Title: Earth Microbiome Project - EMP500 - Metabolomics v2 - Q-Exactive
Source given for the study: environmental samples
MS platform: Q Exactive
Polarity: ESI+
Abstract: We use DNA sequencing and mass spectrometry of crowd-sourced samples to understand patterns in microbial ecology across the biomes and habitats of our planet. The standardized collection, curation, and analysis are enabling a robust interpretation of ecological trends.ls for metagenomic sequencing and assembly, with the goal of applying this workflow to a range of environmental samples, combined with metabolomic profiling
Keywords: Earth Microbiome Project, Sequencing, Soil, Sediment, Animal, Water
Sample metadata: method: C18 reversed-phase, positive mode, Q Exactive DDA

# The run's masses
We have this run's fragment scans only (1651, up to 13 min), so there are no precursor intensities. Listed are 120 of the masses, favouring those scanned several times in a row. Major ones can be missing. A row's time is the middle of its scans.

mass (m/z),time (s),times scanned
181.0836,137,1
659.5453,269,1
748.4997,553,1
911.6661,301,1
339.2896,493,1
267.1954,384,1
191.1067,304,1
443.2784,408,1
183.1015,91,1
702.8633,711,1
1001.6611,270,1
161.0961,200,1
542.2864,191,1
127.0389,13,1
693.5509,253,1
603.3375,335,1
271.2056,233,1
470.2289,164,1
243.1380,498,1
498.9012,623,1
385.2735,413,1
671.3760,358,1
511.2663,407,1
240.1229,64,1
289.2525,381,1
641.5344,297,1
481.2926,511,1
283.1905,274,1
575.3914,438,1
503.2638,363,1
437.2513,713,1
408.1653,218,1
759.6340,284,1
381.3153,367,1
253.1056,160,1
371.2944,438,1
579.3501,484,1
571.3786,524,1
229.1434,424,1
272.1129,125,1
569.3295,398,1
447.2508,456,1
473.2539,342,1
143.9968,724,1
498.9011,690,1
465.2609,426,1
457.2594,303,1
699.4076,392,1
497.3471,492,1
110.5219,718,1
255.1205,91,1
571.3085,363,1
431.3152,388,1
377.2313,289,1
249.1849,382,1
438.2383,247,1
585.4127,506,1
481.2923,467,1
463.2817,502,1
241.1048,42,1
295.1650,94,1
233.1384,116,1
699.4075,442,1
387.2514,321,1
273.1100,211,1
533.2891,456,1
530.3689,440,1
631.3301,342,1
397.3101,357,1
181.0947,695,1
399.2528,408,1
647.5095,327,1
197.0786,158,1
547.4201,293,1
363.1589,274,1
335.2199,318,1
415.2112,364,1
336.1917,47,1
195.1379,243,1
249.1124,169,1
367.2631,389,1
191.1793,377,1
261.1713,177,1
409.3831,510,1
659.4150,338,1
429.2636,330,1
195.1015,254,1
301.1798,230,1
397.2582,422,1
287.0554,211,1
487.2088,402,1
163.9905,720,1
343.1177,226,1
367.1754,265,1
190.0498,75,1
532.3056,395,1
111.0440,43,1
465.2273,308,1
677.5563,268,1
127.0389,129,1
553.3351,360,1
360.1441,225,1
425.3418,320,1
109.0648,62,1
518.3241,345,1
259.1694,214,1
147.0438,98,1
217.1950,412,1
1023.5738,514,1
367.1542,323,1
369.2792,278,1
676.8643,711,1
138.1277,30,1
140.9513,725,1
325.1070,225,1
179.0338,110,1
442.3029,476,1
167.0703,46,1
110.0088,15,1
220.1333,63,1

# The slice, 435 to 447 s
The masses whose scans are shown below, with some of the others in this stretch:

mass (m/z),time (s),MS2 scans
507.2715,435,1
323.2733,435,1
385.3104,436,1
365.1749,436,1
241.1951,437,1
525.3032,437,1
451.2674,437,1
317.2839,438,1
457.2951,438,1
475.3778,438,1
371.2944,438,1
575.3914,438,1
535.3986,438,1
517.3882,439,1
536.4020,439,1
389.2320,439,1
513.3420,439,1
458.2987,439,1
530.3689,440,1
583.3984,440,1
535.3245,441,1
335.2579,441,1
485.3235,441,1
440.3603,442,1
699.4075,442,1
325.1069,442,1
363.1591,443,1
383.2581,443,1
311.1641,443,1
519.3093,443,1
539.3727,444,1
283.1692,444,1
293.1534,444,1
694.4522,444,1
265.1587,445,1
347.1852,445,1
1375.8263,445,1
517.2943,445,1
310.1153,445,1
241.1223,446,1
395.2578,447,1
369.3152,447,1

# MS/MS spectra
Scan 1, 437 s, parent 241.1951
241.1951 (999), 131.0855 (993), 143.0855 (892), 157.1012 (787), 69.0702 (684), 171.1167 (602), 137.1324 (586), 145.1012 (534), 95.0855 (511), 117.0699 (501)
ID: Composition C18H25+; not identified further.
Annotated peaks:
- m/z 241.1951 precursor
- m/z 171.1167 C13H15+ loss of C5H10
- m/z 157.1012 C12H13+ loss of C6H12
- m/z 143.0855 C11H11+ loss of C7H14
- m/z 137.1324 C10H17+ loss of C8H8
- m/z 131.0855 C10H11+ loss of C8H14
- m/z 117.0699 C9H9+ loss of C9H16
- m/z 95.0855 C7H11+ loss of C11H14
- m/z 69.0702 C5H9+ loss of C13H16

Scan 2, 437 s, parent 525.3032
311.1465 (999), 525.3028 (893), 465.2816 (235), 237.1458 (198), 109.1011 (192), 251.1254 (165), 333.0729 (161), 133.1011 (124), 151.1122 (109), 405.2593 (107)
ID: Precursor loses C2H4O2 to 465.2816. Low-mass fragments fit 151.1122 C10H15O+, 109.1011 C8H13+. Formula candidates: C26H46NaO9+ 0.18.

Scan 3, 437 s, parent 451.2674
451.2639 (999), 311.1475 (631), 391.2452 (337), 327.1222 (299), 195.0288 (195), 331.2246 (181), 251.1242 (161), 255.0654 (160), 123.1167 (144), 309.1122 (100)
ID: Best ion formula, uncertain: C23H40NaO7+. Another ion of the same compound would help confirm this.
Annotated peaks:
- m/z 451.2639 precursor
- m/z 391.2452 C21H36NaO5+ loss of C2H4O2
- m/z 331.2246 C19H32NaO3+ loss of C4H8O4
- m/z 311.1475 C14H24NaO6+ loss of C9H16O
- m/z 195.0288 C9H7O5+
- m/z 123.1167 C9H15+

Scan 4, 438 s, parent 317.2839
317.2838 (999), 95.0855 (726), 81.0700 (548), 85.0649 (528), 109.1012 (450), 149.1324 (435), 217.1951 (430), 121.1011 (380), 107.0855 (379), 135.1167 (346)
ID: Composition C22H37O+; not identified further.
Annotated peaks:
- m/z 317.2838 precursor
- m/z 217.1951 C16H25+ loss of C6H12O
- m/z 149.1324 C11H17+ loss of C11H20O
- m/z 109.1012 C8H13+
- m/z 107.0855 C8H11+
- m/z 95.0855 C7H11+
- m/z 85.0649 C5H9O+
- m/z 81.0700 C6H9+
Possible structures for C22H36O [M+H]+ (probability):
- CC(=O)C1(C)CCC2C3CCC4CCCCC4(C)C3CCC21C, p=0.10
- CCC1CCC2C3CCC4CC(=O)C(C)CC4(C)C3CCC12C, p=0.08
- something else, p=0.82

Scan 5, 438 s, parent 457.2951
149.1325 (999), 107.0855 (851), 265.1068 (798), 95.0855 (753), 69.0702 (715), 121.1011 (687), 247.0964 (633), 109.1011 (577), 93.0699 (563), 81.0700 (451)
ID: Composition C28H41O5+; not identified further.
Annotated peaks:
- m/z 265.1068 C14H17O5+ loss of C14H24
- m/z 247.0964 C14H15O4+
- m/z 149.1325 C11H17+
- m/z 109.1011 C8H13+
- m/z 107.0855 C8H11+
- m/z 95.0855 C7H11+
- m/z 93.0699 C7H9+
- m/z 81.0700 C6H9+
- m/z 69.0702 C5H9+

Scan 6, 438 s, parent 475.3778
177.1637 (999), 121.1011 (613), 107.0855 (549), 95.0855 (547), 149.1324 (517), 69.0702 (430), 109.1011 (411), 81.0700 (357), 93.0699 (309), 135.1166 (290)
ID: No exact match. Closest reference: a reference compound, CC(C(O)C=CC(C)(C)O)C1CCC2(C)C3C(=O)C=C4C(CCC(O)C4(C)C)C3(C)CCC12C ([M+H]+ 473.3625), shifted by +2.0157 (+H2). So [M+H]+ of C30H50O4. Treat the relationship as a lead only.
Annotated peaks:
- m/z 177.1637 C13H21+
- m/z 149.1324 C11H17+
- m/z 109.1011 C8H13+
- m/z 107.0855 C8H11+
- m/z 95.0855 C7H11+
- m/z 93.0699 C7H9+
- m/z 81.0700 C6H9+
- m/z 69.0702 C5H9+

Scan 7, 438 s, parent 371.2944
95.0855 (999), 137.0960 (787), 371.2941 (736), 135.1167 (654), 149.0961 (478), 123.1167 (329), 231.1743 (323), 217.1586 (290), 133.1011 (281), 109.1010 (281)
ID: Composition C25H39O2+; not identified further.
Annotated peaks:
- m/z 371.2941 precursor
- m/z 231.1743 C16H23O+ loss of C9H16O
- m/z 217.1586 C15H21O+ loss of C10H18O
- m/z 149.0961 C10H13O+
- m/z 137.0960 C9H13O+
- m/z 123.1167 C9H15+
- m/z 109.1010 C8H13+
- m/z 95.0855 C7H11+

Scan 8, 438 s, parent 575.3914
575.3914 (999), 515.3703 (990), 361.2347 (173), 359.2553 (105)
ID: Likely formula C32H56O7 ([M+Na]+, ion C32H56NaO7+). Class: Prenol lipids.
Annotated peaks:
- m/z 575.3914 precursor
- m/z 515.3703 C30H52NaO5+ loss of C2H4O2
- m/z 361.2347 C20H34NaO4+
- m/z 359.2553 C21H36NaO3+
Possible structures for C32H56O7 [M+Na]+ (probability):
- 14-Deacetyl eurylene, CC(=O)OC(CCC(O)C1(C)CCC(C(C)(O)CCC=C(C)C)O1)C1(C)CCC(C(C)(O)CCC=C(C)C)O1, p=0.19
- CC(=O)OC(CC=C(C)CCC(O)C(C)(C)O)C(C)(O)C1CCC2C(C)(CCC3C(C)(C)C(O)CCC23C)O1, p=0.04
- something else, p=0.77

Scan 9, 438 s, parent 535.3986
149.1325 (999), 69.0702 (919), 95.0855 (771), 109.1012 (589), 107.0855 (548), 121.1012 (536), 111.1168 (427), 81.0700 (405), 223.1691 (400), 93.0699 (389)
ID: Likely formula C32H54O6 ([M+H]+, ion C32H55O6+).
Annotated peaks:
- m/z 223.1691 C14H23O2+
- m/z 149.1325 C11H17+
- m/z 111.1168 C8H15+
- m/z 109.1012 C8H13+
- m/z 107.0855 C8H11+
- m/z 95.0855 C7H11+
- m/z 93.0699 C7H9+
- m/z 81.0700 C6H9+
- m/z 69.0702 C5H9+
Possible structures (probability):
- C=CC=CC(C)C1OC(=O)CCC=CC(C)C(O)CC(O)C=CC(C)C(O)C(C)CC(C)CCC(O)C1C as [M+H]+, p=0.26
- 14-Deacetyl eurylene, CC(=O)OC(CCC(O)C1(C)CCC(C(C)(O)CCC=C(C)C)O1)C1(C)CCC(C(C)(O)CCC=C(C)C)O1 as [M+H-H2O]+, p=0.04
- CC=C(C)CC(C)C(O)C(C)C1OC2(CCC(C)C(C(C)C(O)C(C)C=CC=CC=O)O2)CC(OC)C1C as [M+H]+ (in silico), p=0.03
- something else, p=0.67

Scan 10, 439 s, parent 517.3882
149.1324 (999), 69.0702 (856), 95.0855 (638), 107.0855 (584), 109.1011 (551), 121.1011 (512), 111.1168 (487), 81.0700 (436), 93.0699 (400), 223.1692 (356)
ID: Comes out with scan 9, and the two masses fit one molecule, C32H54O6, as [M+H]+ there and [M+H-H2O]+ here. So this ion is probably C32H53O5+.
Annotated peaks:
- m/z 149.1324 C11H17+
- m/z 111.1168 C8H15+
- m/z 109.1011 C8H13+
- m/z 107.0855 C8H11+
- m/z 95.0855 C7H11+
- m/z 93.0699 C7H9+
- m/z 81.0700 C6H9+
- m/z 69.0702 C5H9+

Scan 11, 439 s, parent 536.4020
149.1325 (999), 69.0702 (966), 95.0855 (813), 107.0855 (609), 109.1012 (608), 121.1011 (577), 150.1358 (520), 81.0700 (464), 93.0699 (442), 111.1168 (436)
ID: Likely formula C32H54O6 ([M+H]+, ion C32H55O6+). The selected precursor is its M+1 isotope peak.

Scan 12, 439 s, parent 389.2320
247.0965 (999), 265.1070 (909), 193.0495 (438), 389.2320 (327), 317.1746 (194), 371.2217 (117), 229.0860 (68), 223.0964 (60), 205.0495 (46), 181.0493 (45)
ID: Composition C23H33O5+; not identified further.
Annotated peaks:
- m/z 389.2320 precursor
- m/z 371.2217 C23H31O4+ loss of H2O
- m/z 317.1746 C19H25O4+ loss of C4H8O
- m/z 265.1070 C14H17O5+ loss of C9H16
- m/z 247.0965 C14H15O4+ loss of C9H18O
- m/z 229.0860 C14H13O3+ loss of C9H20O2
- m/z 223.0964 C12H15O4+ loss of C11H18O
- m/z 205.0495 C11H9O4+ loss of C12H24O
- m/z 193.0495 C10H9O4+ loss of C13H24O
- m/z 181.0493 C9H9O4+

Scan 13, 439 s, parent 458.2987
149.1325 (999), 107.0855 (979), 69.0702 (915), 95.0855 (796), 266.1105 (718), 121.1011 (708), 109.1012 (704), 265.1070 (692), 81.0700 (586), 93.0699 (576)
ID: Composition C28H41O5+; not identified further. The selected precursor is its M+1 isotope peak.

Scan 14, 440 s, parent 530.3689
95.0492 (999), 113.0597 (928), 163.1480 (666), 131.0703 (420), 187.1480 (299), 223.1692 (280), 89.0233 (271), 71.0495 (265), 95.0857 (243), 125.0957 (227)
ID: Likely formula C28H48O8 ([M+NH4]+, ion C28H52NO8+).
Annotated peaks:
- m/z 223.1692 C14H23O2+
- m/z 187.1480 C14H19+
- m/z 163.1480 C12H19+
- m/z 131.0703 C6H11O3+
- m/z 125.0957 C8H13O+
- m/z 113.0597 C6H9O2+
- m/z 95.0857 C7H11+
- m/z 95.0492 C6H7O+
- m/z 89.0233 C3H5O3+
- m/z 71.0495 C4H7O+

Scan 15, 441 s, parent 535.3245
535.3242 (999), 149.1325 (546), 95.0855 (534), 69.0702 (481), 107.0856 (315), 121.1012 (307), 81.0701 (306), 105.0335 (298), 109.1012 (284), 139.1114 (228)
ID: Comes out with scan 14, and the two masses fit one molecule, C28H48O8, as [M+NH4]+ there and [M+Na]+ here. Without that clue: Low-mass fragments fit 149.1325 C11H17+, 139.1114 C9H15O+, 109.1012 C8H13+, 107.0856 C8H11+, 95.0855 C7H11+, 81.0701 C6H9+, 69.0702 C5H9+. Formula candidates: C28H48NaO8+ 0.13.

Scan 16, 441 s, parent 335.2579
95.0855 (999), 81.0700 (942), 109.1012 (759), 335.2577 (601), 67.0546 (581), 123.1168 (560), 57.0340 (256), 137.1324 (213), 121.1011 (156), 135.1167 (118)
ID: Tentatively the lipid MG 18:3 (C21H36O4, [M+H-H2O]+).
Annotated peaks:
- m/z 335.2577 precursor
- m/z 137.1324 C10H17+ loss of C11H18O3
- m/z 123.1168 C9H15+
- m/z 109.1012 C8H13+
- m/z 95.0855 C7H11+
- m/z 81.0700 C6H9+
- m/z 67.0546 C5H7+
- m/z 57.0340 C3H5O+

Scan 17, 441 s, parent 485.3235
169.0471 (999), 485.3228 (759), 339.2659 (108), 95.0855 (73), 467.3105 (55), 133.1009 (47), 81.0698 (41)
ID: Precursor loses C6H10O4 to 339.2659. Low-mass fragments fit 95.0855 C7H11+. Formula candidates: C28H46NaO5+ 0.38.

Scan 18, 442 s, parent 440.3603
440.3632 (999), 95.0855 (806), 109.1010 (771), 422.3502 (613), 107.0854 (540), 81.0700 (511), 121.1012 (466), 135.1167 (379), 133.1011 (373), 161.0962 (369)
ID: Precursor loses H2O to 422.3502. Low-mass fragments fit 109.1010 C8H13+, 107.0854 C8H11+, 95.0855 C7H11+, 81.0700 C6H9+.

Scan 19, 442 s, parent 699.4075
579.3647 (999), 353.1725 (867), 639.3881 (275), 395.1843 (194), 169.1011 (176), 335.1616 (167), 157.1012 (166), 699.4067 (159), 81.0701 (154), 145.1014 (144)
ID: Likely formula C38H60O10 ([M+Na]+, ion C38H60NaO10+). Class: Prenol lipids.
Annotated peaks:
- m/z 699.4067 precursor
- m/z 579.3647 C34H52NaO6+ loss of C4H8O4
- m/z 353.1725 C20H26NaO4+
- m/z 335.1616 C20H24NaO3+
- m/z 169.1011 C13H13+
- m/z 157.1012 C12H13+
- m/z 81.0701 C6H9+

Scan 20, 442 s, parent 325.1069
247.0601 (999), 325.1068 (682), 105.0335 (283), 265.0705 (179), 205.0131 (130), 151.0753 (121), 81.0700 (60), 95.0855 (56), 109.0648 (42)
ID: Composition C19H17O5+; not identified further.
Annotated peaks:
- m/z 325.1068 precursor
- m/z 247.0601 C13H11O5+ loss of C6H6
- m/z 151.0753 C9H11O2+ loss of C10H6O3
- m/z 109.0648 C7H9O+
- m/z 105.0335 C7H5O+
- m/z 95.0855 C7H11+
- m/z 81.0700 C6H9+

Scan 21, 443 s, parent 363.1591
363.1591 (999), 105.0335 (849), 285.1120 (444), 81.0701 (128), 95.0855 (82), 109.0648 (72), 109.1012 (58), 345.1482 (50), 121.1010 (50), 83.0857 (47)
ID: Composition C23H23O4+; not identified further. May be an in-source fragment.
Annotated peaks:
- m/z 363.1591 precursor
- m/z 345.1482 C23H21O3+ loss of H2O
- m/z 285.1120 C17H17O4+ loss of C6H6
- m/z 109.1012 C8H13+
- m/z 109.0648 C7H9O+
- m/z 105.0335 C7H5O+
- m/z 95.0855 C7H11+
- m/z 83.0857 C6H11+
- m/z 81.0701 C6H9+

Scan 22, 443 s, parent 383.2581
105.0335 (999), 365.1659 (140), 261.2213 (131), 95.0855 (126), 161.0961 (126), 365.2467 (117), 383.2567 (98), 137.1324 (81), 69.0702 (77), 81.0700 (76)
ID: Composition C25H35O3+; not identified further.
Annotated peaks:
- m/z 383.2567 precursor
- m/z 365.2467 C25H33O2+ loss of H2O
- m/z 261.2213 C18H29O+ loss of C7H6O2
- m/z 161.0961 C11H13O+
- m/z 137.1324 C10H17+
- m/z 105.0335 C7H5O+
- m/z 95.0855 C7H11+
- m/z 81.0700 C6H9+
- m/z 69.0702 C5H9+

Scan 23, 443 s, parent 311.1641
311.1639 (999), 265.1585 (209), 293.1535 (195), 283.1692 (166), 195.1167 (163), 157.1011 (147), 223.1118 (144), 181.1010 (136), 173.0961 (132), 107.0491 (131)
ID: Composition C20H23O3+; not identified further.
Annotated peaks:
- m/z 311.1639 precursor
- m/z 293.1535 C20H21O2+ loss of H2O
- m/z 283.1692 C19H23O2+ loss of CO
- m/z 265.1585 C19H21O+ loss of CH2O2
- m/z 223.1118 C16H15O+ loss of C4H8O2
- m/z 195.1167 C15H15+ loss of C5H8O3
- m/z 181.1010 C14H13+ loss of C6H10O3
- m/z 173.0961 C12H13O+ loss of C8H10O2
- m/z 157.1011 C12H13+ loss of C8H10O3
- m/z 107.0491 C7H7O+

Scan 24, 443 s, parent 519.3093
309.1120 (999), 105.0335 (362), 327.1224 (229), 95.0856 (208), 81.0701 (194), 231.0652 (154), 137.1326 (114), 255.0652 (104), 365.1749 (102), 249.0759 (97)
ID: Formula candidates: C33H43O5+ 0.64; C25H47N2O7S+ 0.29. Under C33H43O5+: fragments: 365.1749 C23H25O4+, 327.1224 C19H19O5+, 309.1120 C19H17O4+, 255.0652 C15H11O4+, 249.0759 C13H13O5+, 231.0652 C13H11O4+, 137.1326 C10H17+, 105.0335 C7H5O+, 95.0856 C7H11+, 81.0701 C6H9+.

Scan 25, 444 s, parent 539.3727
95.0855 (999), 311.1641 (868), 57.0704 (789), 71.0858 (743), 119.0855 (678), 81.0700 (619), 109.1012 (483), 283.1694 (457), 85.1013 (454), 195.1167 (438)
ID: Best ion formula, uncertain: C34H51O5+.
Annotated peaks:
- m/z 311.1641 C20H23O3+
- m/z 283.1694 C19H23O2+
- m/z 195.1167 C15H15+
- m/z 119.0855 C9H11+
- m/z 109.1012 C8H13+
- m/z 95.0855 C7H11+
- m/z 85.1013 C6H13+
- m/z 81.0700 C6H9+
- m/z 71.0858 C5H11+
- m/z 57.0704 C4H9+
Possible structures (probability):
- CCCCCCCCCCCCCC(=O)OC12CC(C)C34OC35C=C(C)C(=O)C5(O)CC(CO)=CC4C1C2(C)C as [M+H-H2O]+, p=0.05
- CCCCCCCCCCCCCC(=O)OC12CC(C)C3(O)C(C=C(CO)CC4(O)C(=O)C(C)=CC43O)C1C2(C)C as [M+H-2H2O]+, p=0.04
- C=C(C)C12CC(C)C34OC(CCCCCCCCCCCCC)(OC1C3C=C(CO)CC1(O)C(=O)C(C)=CC14)O2 as [M+H-H2O]+, p=0.03
- something else, p=0.88

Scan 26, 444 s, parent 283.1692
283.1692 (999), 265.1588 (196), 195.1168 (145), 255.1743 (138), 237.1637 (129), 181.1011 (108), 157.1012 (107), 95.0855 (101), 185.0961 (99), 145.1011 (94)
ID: Composition C19H23O2+; not identified further.
Annotated peaks:
- m/z 283.1692 precursor
- m/z 265.1588 C19H21O+ loss of H2O
- m/z 255.1743 C18H23O+ loss of CO
- m/z 237.1637 C18H21+ loss of CH2O2
- m/z 195.1168 C15H15+ loss of C4H8O2
- m/z 185.0961 C13H13O+ loss of C6H10O
- m/z 181.1011 C14H13+ loss of C5H10O2
- m/z 157.1012 C12H13+ loss of C7H10O2
- m/z 95.0855 C7H11+ loss of C12H12O2

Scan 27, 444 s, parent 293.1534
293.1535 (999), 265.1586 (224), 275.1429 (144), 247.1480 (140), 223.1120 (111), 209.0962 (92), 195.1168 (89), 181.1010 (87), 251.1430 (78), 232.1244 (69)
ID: Composition C20H21O2+; not identified further.
Annotated peaks:
- m/z 293.1535 precursor
- m/z 275.1429 C20H19O+ loss of H2O
- m/z 265.1586 C19H21O+ loss of CO
- m/z 251.1430 C18H19O+ loss of C2H2O
- m/z 247.1480 C19H19+ loss of CH2O2
- m/z 232.1244 C18H16+•
- m/z 223.1120 C16H15O+ loss of C4H6O
- m/z 209.0962 C15H13O+ loss of C5H8O
- m/z 195.1168 C15H15+ loss of C5H6O2
- m/z 181.1010 C14H13+ loss of C6H8O2

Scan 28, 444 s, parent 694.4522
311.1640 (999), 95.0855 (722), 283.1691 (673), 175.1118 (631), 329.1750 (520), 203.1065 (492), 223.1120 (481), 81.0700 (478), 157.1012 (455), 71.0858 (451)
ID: Comes out with scan 19, and the two masses fit one molecule, C38H60O10, as [M+Na]+ there and [M+NH4]+ here. So this ion is probably C38H64NO10+.
Annotated peaks:
- m/z 329.1750 C20H25O4+
- m/z 311.1640 C20H23O3+
- m/z 283.1691 C19H23O2+
- m/z 223.1120 C16H15O+
- m/z 203.1065 C13H15O2+
- m/z 175.1118 C12H15O+
- m/z 157.1012 C12H13+
- m/z 95.0855 C7H11+
- m/z 81.0700 C6H9+
- m/z 71.0858 C5H11+

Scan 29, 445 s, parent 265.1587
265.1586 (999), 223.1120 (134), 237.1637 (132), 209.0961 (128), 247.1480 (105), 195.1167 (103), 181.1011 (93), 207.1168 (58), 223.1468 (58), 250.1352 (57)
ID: Composition C19H21O+; not identified further.
Annotated peaks:
- m/z 265.1586 precursor
- m/z 250.1352 C18H18O+•
- m/z 247.1480 C19H19+ loss of H2O
- m/z 237.1637 C18H21+ loss of CO
- m/z 223.1120 C16H15O+ loss of C3H6
- m/z 209.0961 C15H13O+ loss of C4H8
- m/z 207.1168 C16H15+ loss of C3H6O
- m/z 195.1167 C15H15+ loss of C4H6O
- m/z 181.1011 C14H13+ loss of C5H8O

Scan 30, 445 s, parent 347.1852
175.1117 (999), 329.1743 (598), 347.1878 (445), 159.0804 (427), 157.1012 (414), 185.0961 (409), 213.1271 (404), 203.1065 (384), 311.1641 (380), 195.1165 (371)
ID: Composition C20H27O5+; not identified further.
Annotated peaks:
- m/z 347.1878 precursor
- m/z 329.1743 C20H25O4+ loss of H2O
- m/z 311.1641 C20H23O3+ loss of 2 H2O
- m/z 213.1271 C15H17O+ loss of C5H10O4
- m/z 203.1065 C13H15O2+ loss of C7H12O3
- m/z 195.1165 C15H15+ loss of C5H12O5
- m/z 185.0961 C13H13O+ loss of C7H14O4
- m/z 175.1117 C12H15O+ loss of C8H12O4
- m/z 159.0804 C11H11O+ loss of C9H16O4
- m/z 157.1012 C12H13+ loss of C8H14O5

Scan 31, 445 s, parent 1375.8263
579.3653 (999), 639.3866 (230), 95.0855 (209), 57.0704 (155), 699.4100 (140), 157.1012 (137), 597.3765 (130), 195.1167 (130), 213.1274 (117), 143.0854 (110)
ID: Comes out with scan 19, and the two masses fit one molecule, C38H60O10, as [M+Na]+ there and [2M+Na]+ here. The ion is then C76H120NaO20+.

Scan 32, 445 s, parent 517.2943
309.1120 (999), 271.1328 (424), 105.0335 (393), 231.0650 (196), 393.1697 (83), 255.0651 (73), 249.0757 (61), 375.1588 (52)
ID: Likely formula C33H40O5 ([M+H]+, ion C33H41O5+).
Annotated peaks:
- m/z 393.1697 C24H25O5+ loss of C9H16
- m/z 375.1588 C24H23O4+ loss of C9H18O
- m/z 309.1120 C19H17O4+
- m/z 271.1328 C17H19O3+
- m/z 255.0651 C15H11O4+
- m/z 249.0757 C13H13O5+
- m/z 231.0650 C13H11O4+
- m/z 105.0335 C7H5O+

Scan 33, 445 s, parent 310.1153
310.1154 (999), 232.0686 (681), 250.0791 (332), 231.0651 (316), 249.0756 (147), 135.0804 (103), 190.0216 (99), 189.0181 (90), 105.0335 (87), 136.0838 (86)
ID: Composition C19H17O4+; not identified further. The selected precursor is its M+1 isotope peak.

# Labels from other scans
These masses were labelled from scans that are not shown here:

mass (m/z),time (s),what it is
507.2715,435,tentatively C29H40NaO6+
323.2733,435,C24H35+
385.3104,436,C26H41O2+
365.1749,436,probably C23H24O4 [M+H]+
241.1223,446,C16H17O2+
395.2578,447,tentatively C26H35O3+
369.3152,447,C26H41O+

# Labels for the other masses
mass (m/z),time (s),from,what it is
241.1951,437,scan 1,C18H25+
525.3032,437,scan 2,unassigned
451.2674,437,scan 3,tentatively C23H40NaO7+
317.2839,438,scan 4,C22H37O+
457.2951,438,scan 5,C28H41O5+
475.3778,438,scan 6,probably C30H50O4 [M+H]+
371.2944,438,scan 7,C25H39O2+
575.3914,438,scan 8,probably C32H56O7 [M+Na]+
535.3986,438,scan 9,probably C32H54O6 [M+H]+
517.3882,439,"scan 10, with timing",probably [M+H-H2O]+ of the molecule that gives 535.3986 (C32H54O6)
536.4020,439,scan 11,perhaps an isotope peak of C32H55O6+
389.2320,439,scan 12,C23H33O5+
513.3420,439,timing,probably [M+H]+ of the molecule that gives 530.3689 (C28H48O8)
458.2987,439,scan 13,perhaps an isotope peak of C28H41O5+
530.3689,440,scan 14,probably C28H48O8 [M+NH4]+
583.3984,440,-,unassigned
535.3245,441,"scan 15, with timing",probably [M+Na]+ of the molecule that gives 530.3689 (C28H48O8)
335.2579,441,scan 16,"tentatively MG 18:3, C21H36O4 [M+H-H2O]+"
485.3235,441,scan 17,unassigned
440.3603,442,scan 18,unassigned
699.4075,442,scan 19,probably C38H60O10 [M+Na]+
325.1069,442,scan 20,C19H17O5+
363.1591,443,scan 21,C23H23O4+
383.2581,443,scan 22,C25H35O3+
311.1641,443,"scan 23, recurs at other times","C20H23O3+ (perhaps background, or a peak's tail)"
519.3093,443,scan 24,unassigned
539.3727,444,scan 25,tentatively C34H51O5+
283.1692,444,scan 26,C19H23O2+
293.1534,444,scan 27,C20H21O2+
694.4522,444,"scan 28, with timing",probably [M+NH4]+ of the molecule that gives 699.4075 (C38H60O10)
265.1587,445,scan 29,C19H21O+
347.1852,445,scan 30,C20H27O5+
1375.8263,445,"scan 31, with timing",probably [2M+Na]+ of the molecule that gives 699.4075 (C38H60O10)
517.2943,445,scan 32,probably C33H40O5 [M+H]+
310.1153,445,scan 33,perhaps an isotope peak of C19H17O4+

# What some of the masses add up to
- At 438 s, 2 masses probably come from one molecule, C32H54O6: 535.3986 [M+H]+ and 517.3882 [M+H-H2O]+.
- At 440 s, 3 masses probably come from one molecule, C28H48O8: 530.3689 [M+NH4]+, 513.3420 [M+H]+ and 535.3245 [M+Na]+.
- At 442 s, 3 masses probably come from one molecule, C38H60O10: 699.4075 [M+Na]+, 694.4522 [M+NH4]+ and 1375.8263 [2M+Na]+.